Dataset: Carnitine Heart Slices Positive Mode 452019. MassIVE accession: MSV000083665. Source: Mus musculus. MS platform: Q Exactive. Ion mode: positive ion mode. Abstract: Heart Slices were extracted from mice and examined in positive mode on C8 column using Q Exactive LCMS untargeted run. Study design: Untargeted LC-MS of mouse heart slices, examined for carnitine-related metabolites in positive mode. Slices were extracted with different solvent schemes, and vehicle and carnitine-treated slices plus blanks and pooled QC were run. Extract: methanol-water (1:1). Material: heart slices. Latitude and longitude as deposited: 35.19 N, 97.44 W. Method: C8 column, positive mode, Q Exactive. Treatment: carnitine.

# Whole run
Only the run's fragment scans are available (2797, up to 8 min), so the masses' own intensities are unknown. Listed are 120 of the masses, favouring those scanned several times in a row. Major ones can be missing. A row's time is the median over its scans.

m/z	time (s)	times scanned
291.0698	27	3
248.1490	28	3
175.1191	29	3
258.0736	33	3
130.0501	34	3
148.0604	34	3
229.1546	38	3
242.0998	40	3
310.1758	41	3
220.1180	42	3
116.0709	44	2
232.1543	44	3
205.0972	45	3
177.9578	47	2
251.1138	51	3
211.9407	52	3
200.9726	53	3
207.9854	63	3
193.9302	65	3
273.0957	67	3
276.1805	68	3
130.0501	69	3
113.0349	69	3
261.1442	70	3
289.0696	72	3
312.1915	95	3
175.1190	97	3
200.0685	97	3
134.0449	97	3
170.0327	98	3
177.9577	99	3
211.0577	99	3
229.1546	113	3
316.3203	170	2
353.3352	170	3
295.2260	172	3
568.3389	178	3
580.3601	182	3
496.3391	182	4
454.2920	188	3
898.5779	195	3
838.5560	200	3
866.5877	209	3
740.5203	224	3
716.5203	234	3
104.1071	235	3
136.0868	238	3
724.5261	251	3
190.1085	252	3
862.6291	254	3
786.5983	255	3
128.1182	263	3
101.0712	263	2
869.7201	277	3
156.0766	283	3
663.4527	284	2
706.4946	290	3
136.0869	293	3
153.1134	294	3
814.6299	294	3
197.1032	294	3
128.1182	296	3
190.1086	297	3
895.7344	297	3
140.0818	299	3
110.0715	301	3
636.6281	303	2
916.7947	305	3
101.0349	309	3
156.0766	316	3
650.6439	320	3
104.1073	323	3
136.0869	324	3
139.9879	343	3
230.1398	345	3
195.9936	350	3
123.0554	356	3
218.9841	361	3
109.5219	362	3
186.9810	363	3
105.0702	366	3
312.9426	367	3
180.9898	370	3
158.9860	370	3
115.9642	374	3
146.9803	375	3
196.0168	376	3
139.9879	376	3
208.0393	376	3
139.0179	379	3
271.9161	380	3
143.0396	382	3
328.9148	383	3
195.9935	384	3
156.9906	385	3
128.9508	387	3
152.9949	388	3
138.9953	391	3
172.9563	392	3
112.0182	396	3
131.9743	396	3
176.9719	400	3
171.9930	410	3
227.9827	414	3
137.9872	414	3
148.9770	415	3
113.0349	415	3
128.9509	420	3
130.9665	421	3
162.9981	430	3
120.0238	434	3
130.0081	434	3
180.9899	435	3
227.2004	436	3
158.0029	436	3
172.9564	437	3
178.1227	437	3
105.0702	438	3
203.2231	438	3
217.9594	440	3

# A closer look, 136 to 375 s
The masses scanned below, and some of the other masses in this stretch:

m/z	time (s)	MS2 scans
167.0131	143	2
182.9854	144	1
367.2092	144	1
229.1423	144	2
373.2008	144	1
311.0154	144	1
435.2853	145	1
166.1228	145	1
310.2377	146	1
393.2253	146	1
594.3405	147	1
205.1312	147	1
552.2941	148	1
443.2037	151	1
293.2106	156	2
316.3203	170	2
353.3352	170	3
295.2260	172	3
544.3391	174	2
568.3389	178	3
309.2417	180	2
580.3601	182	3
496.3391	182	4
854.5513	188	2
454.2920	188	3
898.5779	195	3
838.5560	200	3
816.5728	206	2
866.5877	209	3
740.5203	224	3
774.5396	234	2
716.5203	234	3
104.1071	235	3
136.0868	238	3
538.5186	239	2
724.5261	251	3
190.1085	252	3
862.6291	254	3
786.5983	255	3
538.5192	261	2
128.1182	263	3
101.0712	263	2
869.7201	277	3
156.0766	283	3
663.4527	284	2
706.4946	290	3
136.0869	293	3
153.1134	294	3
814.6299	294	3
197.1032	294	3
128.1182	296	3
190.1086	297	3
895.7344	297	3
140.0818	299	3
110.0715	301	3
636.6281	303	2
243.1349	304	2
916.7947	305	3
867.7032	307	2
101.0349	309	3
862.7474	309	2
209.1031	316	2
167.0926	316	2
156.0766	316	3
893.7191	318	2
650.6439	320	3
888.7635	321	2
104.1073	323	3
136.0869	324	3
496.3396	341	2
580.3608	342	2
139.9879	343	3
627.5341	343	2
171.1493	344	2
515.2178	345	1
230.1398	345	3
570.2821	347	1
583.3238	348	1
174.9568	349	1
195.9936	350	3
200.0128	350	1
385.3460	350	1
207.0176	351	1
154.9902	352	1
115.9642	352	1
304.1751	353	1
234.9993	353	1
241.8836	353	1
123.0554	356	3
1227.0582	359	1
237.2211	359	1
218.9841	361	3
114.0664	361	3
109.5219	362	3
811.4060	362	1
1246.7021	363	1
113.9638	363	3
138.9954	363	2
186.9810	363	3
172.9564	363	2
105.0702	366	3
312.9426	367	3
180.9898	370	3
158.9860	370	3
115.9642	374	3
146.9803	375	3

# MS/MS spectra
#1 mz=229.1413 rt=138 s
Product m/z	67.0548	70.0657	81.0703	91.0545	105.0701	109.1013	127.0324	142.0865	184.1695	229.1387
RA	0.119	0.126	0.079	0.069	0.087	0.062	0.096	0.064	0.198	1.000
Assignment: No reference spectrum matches. Formula: undetermined. By mass alone: 70.0657 C4H8N+. Possible markers: 70.0657 (proline immonium).

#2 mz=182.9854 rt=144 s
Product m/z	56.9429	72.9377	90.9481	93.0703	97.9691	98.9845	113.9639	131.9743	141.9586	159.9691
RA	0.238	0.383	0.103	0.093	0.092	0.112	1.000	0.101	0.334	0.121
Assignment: Probably not a sample metabolite as such: iron adduct ion, FeC5H7N2O2+.

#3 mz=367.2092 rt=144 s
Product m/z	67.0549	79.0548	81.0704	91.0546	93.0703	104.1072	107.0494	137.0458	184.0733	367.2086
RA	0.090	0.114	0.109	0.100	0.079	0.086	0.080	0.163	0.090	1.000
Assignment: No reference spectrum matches. Formula: undetermined. By mass alone: 107.0494 C7H7O+, 104.1072 C5H14NO+, 93.0703 C7H9+, 91.0546 C7H7+, 81.0704 C6H9+, 79.0548 C6H7+, 67.0549 C5H7+. Possible markers: 104.1072 (choline), 91.0546 (benzyl or tropylium).

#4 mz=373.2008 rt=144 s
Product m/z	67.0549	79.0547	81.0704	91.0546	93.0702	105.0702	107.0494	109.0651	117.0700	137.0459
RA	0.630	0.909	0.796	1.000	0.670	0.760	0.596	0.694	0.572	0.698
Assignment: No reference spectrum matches. Formula candidates: C23H25N4O+ 0.43. By mass alone: 117.0700 C9H9+, 109.0651 C7H9O+, 107.0494 C7H7O+, 105.0702 C8H9+, 93.0702 C7H9+, 91.0546 C7H7+, 81.0704 C6H9+, 79.0547 C6H7+, 67.0549 C5H7+. Possible markers: 91.0546 (benzyl or tropylium).

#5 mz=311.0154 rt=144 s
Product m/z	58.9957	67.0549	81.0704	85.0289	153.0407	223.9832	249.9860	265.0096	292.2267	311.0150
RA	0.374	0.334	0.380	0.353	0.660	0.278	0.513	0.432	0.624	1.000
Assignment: The ion is C12H11N2O4S2+. This scan alone may not settle the call.

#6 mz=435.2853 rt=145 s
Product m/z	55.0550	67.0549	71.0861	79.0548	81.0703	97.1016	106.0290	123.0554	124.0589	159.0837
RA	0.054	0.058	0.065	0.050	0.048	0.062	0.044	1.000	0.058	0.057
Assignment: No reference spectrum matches. Formula candidates: C24H39N2O5+ 0.51. Assuming C24H39N2O5+: fragments: 123.0554 C6H7N2O+, 106.0290 C6H4NO+, 97.1016 C7H13+, 81.0703 C6H9+, 79.0548 C6H7+, 71.0861 C5H11+, 67.0549 C5H7+, 55.0550 C4H7+.

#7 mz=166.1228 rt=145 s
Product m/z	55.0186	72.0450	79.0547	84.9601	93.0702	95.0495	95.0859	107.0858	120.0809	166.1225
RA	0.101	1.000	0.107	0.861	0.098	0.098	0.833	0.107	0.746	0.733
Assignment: Best ion formula, uncertain: C10H16NO+.
Annotated peaks: 55.0186 = C3H3O+; 72.0450 = C3H6NO+; 79.0547 = C6H7+; 93.0702 = C7H9+; 95.0495 = C6H7O+; 95.0859 = C7H11+; 107.0858 = C8H11+; 120.0809 = C8H10N+; 166.1225 = C10H16NO+ (precursor)

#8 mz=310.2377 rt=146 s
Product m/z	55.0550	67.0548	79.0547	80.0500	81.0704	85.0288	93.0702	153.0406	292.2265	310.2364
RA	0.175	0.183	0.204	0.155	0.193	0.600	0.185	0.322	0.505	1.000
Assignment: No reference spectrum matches. Formula: undetermined. By mass alone: 93.0702 C7H9+, 85.0288 C4H5O2+, 81.0704 C6H9+, 80.0500 C5H6N+, 79.0547 C6H7+, 67.0548 C5H7+, 55.0550 C4H7+.

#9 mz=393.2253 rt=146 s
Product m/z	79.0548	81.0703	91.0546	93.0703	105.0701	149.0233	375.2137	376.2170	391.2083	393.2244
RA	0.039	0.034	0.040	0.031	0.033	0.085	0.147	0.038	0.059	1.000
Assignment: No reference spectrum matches. Formula: undetermined. By mass alone: 105.0701 C8H9+, 93.0703 C7H9+, 91.0546 C7H7+, 81.0703 C6H9+, 79.0548 C6H7+. Possible markers: 91.0546 (benzyl or tropylium).

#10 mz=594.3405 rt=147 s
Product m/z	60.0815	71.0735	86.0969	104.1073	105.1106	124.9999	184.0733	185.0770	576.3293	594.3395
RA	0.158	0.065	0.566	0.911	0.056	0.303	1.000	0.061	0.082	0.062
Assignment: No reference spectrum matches. Formula candidates: C28H53NO10P+ 0.84. If right, neutral C28H52NO10P, [M+H]+. Assuming C28H53NO10P+: peaks explained: 576.3293 C28H51NO9P+, 184.0733 C5H15NO4P+, 124.9999 C2H6O4P+, 104.1073 C5H14NO+, 86.0969 C5H12N+, 60.0815 C3H10N+.

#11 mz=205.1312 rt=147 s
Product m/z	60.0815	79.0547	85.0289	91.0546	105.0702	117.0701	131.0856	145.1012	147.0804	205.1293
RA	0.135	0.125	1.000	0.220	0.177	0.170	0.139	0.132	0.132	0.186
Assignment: Best ion formula, uncertain: C10H18N2NaO+. This ion alone may not settle the call.
Annotated peaks: 60.0815 = C3H10N+; 79.0547 = C6H7+; 91.0546 = C7H7+; 105.0702 = C8H9+; 117.0701 = C9H9+; 131.0856 = C10H11+; 205.1293 = C10H18N2NaO+ (precursor)

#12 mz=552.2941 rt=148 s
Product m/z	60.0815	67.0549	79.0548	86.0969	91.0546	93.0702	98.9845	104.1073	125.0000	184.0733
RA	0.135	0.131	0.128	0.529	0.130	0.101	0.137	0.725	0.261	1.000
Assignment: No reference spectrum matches. Formula: undetermined. By mass alone: 104.1073 C5H14NO+, 93.0702 C7H9+, 91.0546 C7H7+, 86.0969 C5H12N+, 79.0548 C6H7+, 67.0549 C5H7+, 60.0815 C3H10N+. Possible markers: 104.1073 (choline).

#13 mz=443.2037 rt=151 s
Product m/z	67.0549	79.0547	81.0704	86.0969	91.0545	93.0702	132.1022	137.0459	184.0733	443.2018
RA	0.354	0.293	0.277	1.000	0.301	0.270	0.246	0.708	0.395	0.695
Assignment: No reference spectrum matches. Formula: undetermined. By mass alone: 132.1022 C6H14NO2+, 93.0702 C7H9+, 91.0545 C7H7+, 86.0969 C5H12N+, 81.0704 C6H9+, 79.0547 C6H7+, 67.0549 C5H7+. Possible markers: 91.0545 (benzyl or tropylium).

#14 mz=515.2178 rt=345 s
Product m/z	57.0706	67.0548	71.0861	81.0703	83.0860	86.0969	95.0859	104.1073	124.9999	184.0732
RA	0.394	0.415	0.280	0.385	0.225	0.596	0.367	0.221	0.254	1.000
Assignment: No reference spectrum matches. Formula: undetermined. By mass alone: 104.1073 C5H14NO+, 95.0859 C7H11+, 86.0969 C5H12N+, 83.0860 C6H11+, 81.0703 C6H9+, 71.0861 C5H11+, 67.0548 C5H7+, 57.0706 C4H9+. Possible markers: 104.1073 (choline).

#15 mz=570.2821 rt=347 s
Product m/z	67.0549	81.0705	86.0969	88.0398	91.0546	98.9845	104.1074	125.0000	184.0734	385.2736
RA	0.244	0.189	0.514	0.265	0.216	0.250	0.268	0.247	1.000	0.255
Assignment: A weak lead: LPS 22:6, C28H44NO9P, [M+H]+. This scan alone may not settle the call.
Annotated peaks: 67.0549 = C5H7+; 81.0705 = C6H9+; 86.0969 = C5H12N+; 88.0398 = C3H6NO2+; 91.0546 = C7H7+; 98.9845 = H4O4P+; 104.1074 = C5H14NO+; 125.0000 = C2H6O4P+; 184.0734 = C5H15NO4P+

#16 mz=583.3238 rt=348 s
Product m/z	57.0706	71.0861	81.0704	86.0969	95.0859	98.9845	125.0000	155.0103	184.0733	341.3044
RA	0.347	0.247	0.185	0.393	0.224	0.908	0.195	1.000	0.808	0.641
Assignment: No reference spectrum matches. Formula: undetermined. By mass alone: 95.0859 C7H11+, 86.0969 C5H12N+, 81.0704 C6H9+, 71.0861 C5H11+, 57.0706 C4H9+.

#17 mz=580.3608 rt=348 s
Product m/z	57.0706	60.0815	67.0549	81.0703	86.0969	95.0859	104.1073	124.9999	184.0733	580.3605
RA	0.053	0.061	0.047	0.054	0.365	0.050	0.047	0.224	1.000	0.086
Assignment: Likely formula C28H54NO9P ([M+H]+, ion C28H55NO9P+). Class: Glycerophospholipids.
Annotated peaks: 57.0706 = C4H9+; 60.0815 = C3H10N+; 67.0549 = C5H7+; 81.0703 = C6H9+; 86.0969 = C5H12N+; 95.0859 = C7H11+; 104.1073 = C5H14NO+; 124.9999 = C2H6O4P+; 184.0733 = C5H15NO4P+; 580.3605 = C28H55NO9P+ (precursor)

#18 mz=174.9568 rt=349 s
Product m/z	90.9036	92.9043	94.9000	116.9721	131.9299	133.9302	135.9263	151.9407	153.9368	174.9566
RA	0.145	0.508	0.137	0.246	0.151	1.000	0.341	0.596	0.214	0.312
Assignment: Likely inorganic or metal-containing ion.

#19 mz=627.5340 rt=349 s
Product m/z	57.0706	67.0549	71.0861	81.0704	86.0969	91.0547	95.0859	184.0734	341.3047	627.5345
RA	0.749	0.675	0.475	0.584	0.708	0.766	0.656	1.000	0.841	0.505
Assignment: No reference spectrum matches. Formula: undetermined. By mass alone: 95.0859 C7H11+, 91.0547 C7H7+, 86.0969 C5H12N+, 81.0704 C6H9+, 71.0861 C5H11+, 67.0549 C5H7+, 57.0706 C4H9+. Possible markers: 91.0547 (benzyl or tropylium).

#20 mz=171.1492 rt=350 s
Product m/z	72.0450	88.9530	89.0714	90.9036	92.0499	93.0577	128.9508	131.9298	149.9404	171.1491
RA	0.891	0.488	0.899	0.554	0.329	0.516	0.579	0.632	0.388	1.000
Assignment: Best ion formula, uncertain: C9H19N2O+.
Annotated peaks: 72.0450 = C3H6NO+; 89.0714 = C3H9N2O+; 92.0499 = C6H6N+; 93.0577 = C6H7N+•; 171.1491 = C9H19N2O+ (precursor)

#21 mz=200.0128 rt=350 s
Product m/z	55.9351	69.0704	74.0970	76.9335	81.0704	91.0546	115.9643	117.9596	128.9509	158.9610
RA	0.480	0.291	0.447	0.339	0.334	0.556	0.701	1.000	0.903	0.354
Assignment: Likely inorganic or metal-containing ion.

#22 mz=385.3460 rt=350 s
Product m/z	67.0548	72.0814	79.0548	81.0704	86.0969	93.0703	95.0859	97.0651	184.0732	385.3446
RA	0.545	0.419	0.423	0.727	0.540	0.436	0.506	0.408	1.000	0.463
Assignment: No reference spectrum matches. Formula: undetermined. By mass alone: 97.0651 C6H9O+, 95.0859 C7H11+, 93.0703 C7H9+, 86.0969 C5H12N+, 81.0704 C6H9+, 79.0548 C6H7+, 72.0814 C4H10N+, 67.0548 C5H7+.

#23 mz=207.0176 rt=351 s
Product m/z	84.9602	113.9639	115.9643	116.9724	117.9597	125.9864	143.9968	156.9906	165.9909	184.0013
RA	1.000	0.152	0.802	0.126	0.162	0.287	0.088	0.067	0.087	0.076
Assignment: Likely inorganic or metal-containing ion.

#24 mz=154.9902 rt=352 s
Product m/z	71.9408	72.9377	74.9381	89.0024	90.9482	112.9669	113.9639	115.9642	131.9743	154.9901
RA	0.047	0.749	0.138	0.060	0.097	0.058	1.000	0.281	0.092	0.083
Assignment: Likely inorganic or metal-containing ion.

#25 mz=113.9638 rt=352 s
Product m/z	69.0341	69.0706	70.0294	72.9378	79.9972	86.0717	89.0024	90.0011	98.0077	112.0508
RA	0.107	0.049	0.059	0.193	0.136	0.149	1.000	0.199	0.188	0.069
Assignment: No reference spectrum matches. Formula: undetermined.

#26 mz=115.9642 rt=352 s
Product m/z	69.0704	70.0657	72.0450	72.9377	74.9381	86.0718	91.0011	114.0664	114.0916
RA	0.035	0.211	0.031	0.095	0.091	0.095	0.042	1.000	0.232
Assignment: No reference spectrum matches. Formula: undetermined.

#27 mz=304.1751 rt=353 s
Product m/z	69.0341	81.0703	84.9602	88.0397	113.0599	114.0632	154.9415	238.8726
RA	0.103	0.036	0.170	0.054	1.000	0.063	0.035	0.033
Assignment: [M+NH4]+ of C14H22O6; best candidate, uncertain: C=C(C)C(=O)OCCOCCOCCOC(=O)C(=C)C.
Annotated peaks: 69.0341 = C4H5O+; 113.0599 = C6H9O2+
Ranked candidates for C14H22O6 [M+NH4]+: C=C(C)C(=O)OCCOCCOCCOC(=O)C(=C)C, p=63%; something else, p=37%

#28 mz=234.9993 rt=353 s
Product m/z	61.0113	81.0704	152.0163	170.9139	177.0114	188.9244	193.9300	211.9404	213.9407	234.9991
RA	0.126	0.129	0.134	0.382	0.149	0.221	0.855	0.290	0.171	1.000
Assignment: Best ion formula, uncertain: C10H7N2OS2+. The call may need more than this one scan. Some main peaks are unassigned, so the spectrum may be mixed.

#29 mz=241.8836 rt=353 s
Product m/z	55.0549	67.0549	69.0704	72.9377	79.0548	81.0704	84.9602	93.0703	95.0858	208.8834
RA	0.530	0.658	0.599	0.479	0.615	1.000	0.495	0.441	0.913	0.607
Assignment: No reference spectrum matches. Formula: undetermined.

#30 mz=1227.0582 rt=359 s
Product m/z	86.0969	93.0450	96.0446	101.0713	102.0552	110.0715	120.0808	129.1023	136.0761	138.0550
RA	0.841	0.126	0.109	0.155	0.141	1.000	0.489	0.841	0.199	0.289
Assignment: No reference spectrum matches. Formula: undetermined. By mass alone: 136.0761 C8H10NO+, 120.0808 C8H10N+, 110.0715 C5H8N3+, 102.0552 C4H8NO2+, 101.0713 C4H9N2O+, 96.0446 C5H6NO+, 93.0450 C5H5N2+, 86.0969 C5H12N+. Possible markers: 136.0761 (tyrosine immonium), 120.0808 (phenylalanine immonium), 110.0715 (histidine immonium).

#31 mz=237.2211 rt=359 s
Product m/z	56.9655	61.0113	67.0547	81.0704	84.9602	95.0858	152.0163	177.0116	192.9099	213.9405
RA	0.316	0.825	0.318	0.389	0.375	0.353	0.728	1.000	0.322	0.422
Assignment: Likely formula C16H28O ([M+H]+, ion C16H29O+). Some main peaks are unassigned, so the spectrum may be mixed.

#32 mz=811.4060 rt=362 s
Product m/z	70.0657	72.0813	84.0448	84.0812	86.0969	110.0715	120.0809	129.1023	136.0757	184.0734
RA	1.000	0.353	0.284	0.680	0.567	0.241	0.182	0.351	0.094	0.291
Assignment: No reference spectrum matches. Formula: undetermined. By mass alone: 120.0809 C8H10N+, 110.0715 C5H8N3+, 86.0969 C5H12N+, 84.0812 C5H10N+, 84.0448 C4H6NO+, 72.0813 C4H10N+, 70.0657 C4H8N+. Possible markers: 120.0809 (phenylalanine immonium), 110.0715 (histidine immonium), 84.0812 (lysine or pipecolate immonium).

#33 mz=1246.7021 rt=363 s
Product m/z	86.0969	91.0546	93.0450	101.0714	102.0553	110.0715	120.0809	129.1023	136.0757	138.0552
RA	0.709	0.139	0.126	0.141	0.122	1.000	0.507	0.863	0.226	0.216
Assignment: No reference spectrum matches. Formula: undetermined. By mass alone: 138.0552 C7H8NO2+, 120.0809 C8H10N+, 110.0715 C5H8N3+, 102.0553 C4H8NO2+, 101.0714 C4H9N2O+, 93.0450 C5H5N2+, 91.0546 C7H7+, 86.0969 C5H12N+. Possible markers: 120.0809 (phenylalanine immonium), 110.0715 (histidine immonium), 86.0969 (leucine or isoleucine immonium).

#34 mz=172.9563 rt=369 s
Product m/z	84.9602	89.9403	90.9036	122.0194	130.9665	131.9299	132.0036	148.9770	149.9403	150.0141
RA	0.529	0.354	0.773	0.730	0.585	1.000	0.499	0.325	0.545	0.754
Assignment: Likely inorganic or metal-containing ion.

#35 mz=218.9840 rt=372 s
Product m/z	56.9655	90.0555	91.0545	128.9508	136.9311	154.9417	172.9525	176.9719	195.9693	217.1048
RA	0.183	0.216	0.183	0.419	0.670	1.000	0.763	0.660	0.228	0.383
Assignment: Likely inorganic or metal-containing ion. This scan alone may not settle the call.

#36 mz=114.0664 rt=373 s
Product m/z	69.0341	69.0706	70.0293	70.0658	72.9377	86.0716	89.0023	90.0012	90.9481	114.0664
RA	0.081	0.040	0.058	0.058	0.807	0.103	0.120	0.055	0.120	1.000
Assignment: Best ion formula, uncertain: C4H8N3O+.

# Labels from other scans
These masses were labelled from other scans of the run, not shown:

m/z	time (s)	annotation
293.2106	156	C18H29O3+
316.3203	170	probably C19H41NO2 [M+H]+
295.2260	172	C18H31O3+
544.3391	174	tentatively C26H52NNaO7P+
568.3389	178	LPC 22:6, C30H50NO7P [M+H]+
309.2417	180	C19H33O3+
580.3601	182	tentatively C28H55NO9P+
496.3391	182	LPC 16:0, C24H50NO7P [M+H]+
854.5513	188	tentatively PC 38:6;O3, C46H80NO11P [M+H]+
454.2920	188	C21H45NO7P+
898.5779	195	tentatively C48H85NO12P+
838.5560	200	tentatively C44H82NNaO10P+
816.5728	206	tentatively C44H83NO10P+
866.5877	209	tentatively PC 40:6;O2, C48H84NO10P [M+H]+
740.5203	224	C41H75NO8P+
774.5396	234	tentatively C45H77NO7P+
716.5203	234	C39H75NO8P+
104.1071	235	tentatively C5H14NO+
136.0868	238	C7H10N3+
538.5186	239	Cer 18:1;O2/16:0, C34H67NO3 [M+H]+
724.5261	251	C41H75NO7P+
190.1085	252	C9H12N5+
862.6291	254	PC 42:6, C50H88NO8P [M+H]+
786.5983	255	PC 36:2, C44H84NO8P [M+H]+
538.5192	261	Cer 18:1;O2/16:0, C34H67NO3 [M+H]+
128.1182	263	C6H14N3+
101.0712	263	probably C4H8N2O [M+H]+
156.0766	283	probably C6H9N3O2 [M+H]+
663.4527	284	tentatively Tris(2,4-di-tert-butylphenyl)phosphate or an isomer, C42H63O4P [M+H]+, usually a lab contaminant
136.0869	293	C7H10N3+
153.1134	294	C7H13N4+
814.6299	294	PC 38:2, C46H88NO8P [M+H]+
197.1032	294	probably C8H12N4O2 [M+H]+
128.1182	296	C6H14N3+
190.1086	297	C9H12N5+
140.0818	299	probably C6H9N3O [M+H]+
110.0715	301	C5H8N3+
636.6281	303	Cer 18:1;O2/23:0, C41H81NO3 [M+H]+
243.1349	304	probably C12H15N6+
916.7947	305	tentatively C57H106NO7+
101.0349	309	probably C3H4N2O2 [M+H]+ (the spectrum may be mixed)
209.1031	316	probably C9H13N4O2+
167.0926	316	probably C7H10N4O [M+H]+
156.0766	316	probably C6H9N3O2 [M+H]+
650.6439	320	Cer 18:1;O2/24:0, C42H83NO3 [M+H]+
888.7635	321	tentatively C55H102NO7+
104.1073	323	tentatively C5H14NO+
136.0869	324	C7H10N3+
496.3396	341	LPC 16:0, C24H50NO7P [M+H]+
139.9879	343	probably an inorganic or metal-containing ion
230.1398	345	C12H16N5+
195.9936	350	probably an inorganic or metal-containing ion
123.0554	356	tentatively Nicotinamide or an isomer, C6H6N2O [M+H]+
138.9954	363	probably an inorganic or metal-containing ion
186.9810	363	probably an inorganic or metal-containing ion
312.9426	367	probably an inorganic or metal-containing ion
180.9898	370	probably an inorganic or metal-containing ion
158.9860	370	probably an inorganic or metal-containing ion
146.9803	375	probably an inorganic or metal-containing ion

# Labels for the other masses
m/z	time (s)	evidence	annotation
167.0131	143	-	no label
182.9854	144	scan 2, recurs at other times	probably an iron adduct ion (perhaps background, or a peak's tail)
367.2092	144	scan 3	no label
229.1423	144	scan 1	no label
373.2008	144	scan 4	no label
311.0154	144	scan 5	probably C12H11N2O4S2+
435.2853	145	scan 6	no label
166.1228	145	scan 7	tentatively C10H16NO+
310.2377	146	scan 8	no label
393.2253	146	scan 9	no label
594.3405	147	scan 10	no label
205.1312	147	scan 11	tentatively C10H18N2NaO+
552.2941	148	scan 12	no label
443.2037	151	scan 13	no label
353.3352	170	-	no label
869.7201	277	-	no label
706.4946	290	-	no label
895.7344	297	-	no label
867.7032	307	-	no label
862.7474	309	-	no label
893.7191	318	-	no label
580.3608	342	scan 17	probably C28H54NO9P [M+H]+
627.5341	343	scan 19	no label
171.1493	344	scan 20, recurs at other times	tentatively C9H19N2O+ (perhaps background, or a peak's tail)
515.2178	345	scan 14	no label
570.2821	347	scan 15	tentatively LPS 22:6, C28H44NO9P [M+H]+
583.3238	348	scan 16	no label
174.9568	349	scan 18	probably an inorganic or metal-containing ion
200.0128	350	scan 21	probably an inorganic or metal-containing ion
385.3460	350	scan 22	no label
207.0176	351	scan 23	probably an inorganic or metal-containing ion
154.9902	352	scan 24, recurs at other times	probably an inorganic or metal-containing ion (perhaps background, or a peak's tail)
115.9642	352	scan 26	no label
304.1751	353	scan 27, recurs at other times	tentatively C=C(C)C(=O)OCCOCCOCCOC(=O)C(=C)C, C14H22O6 [M+NH4]+, usually a lab contaminant (perhaps background, or a peak's tail)
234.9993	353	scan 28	tentatively C10H7N2OS2+ (the spectrum may be mixed)
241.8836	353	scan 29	no label
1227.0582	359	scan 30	no label
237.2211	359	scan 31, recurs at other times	probably C16H28O [M+H]+ (the spectrum may be mixed) (perhaps background, or a peak's tail)
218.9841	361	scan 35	probably an inorganic or metal-containing ion
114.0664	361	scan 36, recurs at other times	tentatively C4H8N3O+ (perhaps background, or a peak's tail)
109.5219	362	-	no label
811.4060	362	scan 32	no label
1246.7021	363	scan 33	no label
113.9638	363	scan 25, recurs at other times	no label (perhaps background, or a peak's tail)
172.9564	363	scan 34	probably an inorganic or metal-containing ion
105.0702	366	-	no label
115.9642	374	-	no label